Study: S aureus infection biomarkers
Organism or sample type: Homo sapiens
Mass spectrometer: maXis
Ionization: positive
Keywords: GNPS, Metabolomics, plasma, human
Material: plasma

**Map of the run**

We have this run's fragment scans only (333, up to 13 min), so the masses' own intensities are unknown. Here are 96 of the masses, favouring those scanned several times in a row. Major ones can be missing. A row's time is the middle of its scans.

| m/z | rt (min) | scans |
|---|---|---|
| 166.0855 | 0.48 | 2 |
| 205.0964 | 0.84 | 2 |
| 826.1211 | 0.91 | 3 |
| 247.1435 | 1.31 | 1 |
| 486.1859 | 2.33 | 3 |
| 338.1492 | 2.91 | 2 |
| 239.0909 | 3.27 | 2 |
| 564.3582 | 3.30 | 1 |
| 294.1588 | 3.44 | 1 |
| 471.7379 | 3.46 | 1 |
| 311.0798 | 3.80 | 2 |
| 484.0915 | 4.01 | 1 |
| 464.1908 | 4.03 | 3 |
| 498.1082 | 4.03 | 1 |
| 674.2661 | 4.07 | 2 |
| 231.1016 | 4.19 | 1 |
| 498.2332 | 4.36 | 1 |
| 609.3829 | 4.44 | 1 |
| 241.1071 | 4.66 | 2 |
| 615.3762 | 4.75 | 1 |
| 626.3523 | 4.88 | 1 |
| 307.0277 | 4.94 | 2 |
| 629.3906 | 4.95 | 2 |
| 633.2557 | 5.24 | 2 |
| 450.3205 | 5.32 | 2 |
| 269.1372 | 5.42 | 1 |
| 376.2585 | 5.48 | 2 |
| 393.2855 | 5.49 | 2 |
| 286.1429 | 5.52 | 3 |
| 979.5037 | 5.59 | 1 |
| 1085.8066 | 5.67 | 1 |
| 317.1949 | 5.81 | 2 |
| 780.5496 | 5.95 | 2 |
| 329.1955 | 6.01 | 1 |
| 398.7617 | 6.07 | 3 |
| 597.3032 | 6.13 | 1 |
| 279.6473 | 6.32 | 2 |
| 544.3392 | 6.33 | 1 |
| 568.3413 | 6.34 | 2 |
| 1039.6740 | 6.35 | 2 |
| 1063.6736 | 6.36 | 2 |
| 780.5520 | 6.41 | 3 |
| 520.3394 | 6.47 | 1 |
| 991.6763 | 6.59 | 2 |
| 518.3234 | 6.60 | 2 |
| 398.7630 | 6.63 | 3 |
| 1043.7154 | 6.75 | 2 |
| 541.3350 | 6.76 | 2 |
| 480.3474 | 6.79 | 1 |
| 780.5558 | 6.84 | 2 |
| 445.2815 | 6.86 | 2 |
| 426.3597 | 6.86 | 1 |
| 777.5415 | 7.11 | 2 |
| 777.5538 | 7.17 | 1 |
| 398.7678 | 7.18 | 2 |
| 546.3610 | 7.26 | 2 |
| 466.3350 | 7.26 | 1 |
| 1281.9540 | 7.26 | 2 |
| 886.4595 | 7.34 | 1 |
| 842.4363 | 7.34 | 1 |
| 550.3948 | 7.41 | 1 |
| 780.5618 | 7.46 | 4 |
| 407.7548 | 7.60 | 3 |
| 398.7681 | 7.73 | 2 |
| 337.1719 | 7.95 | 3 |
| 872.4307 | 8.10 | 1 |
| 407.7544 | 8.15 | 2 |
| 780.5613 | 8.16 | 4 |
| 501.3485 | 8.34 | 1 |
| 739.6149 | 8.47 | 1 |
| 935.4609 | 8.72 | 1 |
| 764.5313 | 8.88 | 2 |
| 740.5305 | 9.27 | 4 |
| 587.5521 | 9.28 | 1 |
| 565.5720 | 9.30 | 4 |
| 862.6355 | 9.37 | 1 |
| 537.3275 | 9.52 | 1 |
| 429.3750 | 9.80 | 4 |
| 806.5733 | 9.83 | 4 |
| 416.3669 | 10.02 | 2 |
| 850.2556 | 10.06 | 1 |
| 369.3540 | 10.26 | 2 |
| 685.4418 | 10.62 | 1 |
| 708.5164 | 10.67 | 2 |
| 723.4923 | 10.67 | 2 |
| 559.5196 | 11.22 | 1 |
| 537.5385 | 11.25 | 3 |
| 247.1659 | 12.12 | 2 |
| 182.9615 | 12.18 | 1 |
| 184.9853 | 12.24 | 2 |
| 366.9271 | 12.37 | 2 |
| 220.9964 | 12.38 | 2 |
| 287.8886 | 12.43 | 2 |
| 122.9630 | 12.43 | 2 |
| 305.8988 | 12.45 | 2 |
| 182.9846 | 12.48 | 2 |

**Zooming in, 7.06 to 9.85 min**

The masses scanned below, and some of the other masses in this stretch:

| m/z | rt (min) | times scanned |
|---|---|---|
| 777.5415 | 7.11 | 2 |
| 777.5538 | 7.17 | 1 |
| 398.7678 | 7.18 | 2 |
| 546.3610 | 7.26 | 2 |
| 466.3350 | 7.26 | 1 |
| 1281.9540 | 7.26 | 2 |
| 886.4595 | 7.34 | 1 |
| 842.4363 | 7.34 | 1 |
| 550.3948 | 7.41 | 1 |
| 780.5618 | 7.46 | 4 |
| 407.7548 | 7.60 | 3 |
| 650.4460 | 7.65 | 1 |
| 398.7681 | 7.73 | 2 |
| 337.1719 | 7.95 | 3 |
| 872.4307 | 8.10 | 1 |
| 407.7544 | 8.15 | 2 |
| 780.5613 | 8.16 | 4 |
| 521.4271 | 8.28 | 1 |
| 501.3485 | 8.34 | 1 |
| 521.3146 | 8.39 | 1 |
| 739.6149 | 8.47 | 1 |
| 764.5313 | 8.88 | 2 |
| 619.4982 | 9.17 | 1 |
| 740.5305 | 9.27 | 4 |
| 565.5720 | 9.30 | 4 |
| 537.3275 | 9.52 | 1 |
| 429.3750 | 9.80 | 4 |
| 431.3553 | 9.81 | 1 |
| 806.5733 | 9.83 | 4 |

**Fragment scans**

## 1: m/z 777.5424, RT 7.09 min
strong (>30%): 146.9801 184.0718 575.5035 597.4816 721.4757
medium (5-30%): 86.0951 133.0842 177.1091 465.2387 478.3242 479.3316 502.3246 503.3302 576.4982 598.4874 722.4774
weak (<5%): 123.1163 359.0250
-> Precursor loses C4H8 to 721.4757, C6H12O6 to 597.4816. Small ions: 86.0951 C5H12N+. Formula: undetermined. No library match.

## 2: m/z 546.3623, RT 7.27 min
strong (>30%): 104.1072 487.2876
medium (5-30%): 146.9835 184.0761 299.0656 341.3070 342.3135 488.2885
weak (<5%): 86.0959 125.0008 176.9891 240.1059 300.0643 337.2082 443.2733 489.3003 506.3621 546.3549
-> Precursor loses C3H9N to 487.2876. Small ions: 104.1072 C5H14NO+. Formula: undetermined. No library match.

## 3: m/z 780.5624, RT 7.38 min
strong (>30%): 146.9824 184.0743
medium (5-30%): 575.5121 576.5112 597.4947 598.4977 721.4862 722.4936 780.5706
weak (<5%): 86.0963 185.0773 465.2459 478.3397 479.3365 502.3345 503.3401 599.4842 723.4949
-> Tentatively the lipid PC 36:5 (C44H78NO8P, [M+H]+).
Annotated peaks:
m/z 721.4862 C41H70O8P+
m/z 146.9824 C4H4O4P+

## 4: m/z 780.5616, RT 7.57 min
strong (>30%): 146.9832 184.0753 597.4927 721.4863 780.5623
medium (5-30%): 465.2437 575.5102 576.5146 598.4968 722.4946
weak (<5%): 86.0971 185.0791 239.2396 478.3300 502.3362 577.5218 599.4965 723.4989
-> Tentatively the lipid PC 36:5 (C44H78NO8P, [M+H]+).
Annotated peaks:
m/z 721.4863 C41H70O8P+
m/z 184.0753 C12H10NO+
m/z 146.9832 C4H4O4P+
m/z 86.0971 C5H12N+

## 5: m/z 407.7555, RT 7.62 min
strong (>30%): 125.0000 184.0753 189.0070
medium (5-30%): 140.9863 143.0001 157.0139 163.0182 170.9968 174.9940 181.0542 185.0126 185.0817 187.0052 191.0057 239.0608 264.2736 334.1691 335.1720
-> Formula: undetermined. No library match.

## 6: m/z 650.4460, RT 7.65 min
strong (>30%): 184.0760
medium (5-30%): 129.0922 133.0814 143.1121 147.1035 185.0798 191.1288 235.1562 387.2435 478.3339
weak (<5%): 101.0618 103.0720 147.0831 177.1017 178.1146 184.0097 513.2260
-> Probably PC 25:1;O, C33H64NO9P, as [M+H]+. This ion alone may not settle the call.
Annotated peaks:
m/z 191.1288 C9H19O4+
m/z 184.0760 C12H10NO+
m/z 129.0922 C7H13O2+

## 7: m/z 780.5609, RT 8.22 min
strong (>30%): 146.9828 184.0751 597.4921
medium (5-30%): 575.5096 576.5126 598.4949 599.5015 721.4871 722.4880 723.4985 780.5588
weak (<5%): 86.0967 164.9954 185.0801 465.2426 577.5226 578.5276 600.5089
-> Tentatively the lipid PC 36:5 (C44H78NO8P, [M+H]+).
Annotated peaks:
m/z 780.5588 C44H79NO8P+ (precursor)
m/z 723.4985 C41H72O8P+
m/z 599.5015 C39H67O4+
m/z 577.5226 C37H69O4+
m/z 184.0751 C12H10NO+
m/z 146.9828 C4H4O4P+

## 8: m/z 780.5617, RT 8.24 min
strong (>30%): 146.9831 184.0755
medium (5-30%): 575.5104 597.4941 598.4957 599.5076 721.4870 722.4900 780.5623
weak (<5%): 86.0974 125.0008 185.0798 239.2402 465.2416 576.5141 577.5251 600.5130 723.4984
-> Ion formula probably C42H80NNaO8P+. Likely class: Glycerophospholipids.
Annotated peaks:
m/z 723.4984 C39H73NaO8P+
m/z 184.0755 C12H10NO+

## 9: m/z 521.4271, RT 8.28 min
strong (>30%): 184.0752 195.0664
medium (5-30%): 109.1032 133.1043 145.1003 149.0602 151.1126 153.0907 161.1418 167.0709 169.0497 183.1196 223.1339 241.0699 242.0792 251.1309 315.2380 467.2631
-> Formula: undetermined. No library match.

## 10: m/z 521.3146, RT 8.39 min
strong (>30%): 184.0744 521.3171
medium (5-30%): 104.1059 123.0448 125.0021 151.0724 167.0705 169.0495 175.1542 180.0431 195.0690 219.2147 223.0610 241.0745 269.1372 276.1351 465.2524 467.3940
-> Precursor loses C4H8 to 465.2524. Small ions: 104.1059 C5H14NO+. Formula: undetermined. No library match.

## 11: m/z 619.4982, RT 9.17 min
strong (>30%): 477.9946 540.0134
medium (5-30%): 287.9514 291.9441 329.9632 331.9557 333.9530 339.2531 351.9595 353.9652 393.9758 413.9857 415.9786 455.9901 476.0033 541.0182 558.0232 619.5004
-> Ion formula probably C36H68NaO6+. This ion alone may not settle the call. Some main peaks are unassigned, so the spectrum may be mixed.

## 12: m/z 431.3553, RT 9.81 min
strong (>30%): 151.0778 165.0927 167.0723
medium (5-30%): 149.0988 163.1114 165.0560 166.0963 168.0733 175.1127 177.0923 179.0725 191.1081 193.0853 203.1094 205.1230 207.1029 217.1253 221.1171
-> Ion formula probably C28H47O3+. This scan alone may not settle the call. Some main peaks are unassigned, so the spectrum may be mixed.

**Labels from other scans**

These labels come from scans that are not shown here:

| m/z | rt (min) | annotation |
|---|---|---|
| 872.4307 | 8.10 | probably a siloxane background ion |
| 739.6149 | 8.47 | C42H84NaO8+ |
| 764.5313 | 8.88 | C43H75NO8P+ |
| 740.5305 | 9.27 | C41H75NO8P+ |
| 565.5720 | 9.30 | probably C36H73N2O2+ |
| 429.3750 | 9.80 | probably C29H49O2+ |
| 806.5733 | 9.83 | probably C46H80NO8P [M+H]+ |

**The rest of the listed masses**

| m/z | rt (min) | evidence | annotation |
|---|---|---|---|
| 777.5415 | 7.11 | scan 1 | unknown |
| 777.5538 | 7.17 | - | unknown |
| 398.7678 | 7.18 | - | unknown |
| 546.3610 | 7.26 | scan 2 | unknown |
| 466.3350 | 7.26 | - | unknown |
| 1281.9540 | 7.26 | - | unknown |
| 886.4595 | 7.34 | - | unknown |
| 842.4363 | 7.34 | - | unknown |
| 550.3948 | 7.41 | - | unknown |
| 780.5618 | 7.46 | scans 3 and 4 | tentatively PC 36:5, C44H78NO8P [M+H]+ |
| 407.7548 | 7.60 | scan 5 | unknown |
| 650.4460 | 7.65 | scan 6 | likely PC 25:1;O, C33H64NO9P [M+H]+ |
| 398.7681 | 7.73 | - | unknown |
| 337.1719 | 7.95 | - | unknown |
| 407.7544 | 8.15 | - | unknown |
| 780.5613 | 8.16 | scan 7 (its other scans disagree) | tentatively PC 36:5, C44H78NO8P [M+H]+ |
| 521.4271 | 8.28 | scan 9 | unknown |
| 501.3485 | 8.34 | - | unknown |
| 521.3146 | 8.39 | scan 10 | unknown |
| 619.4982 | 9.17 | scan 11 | tentatively C36H68NaO6+ (the spectrum may be mixed) |
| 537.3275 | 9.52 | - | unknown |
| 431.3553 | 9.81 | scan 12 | tentatively C28H47O3+ (the spectrum may be mixed) |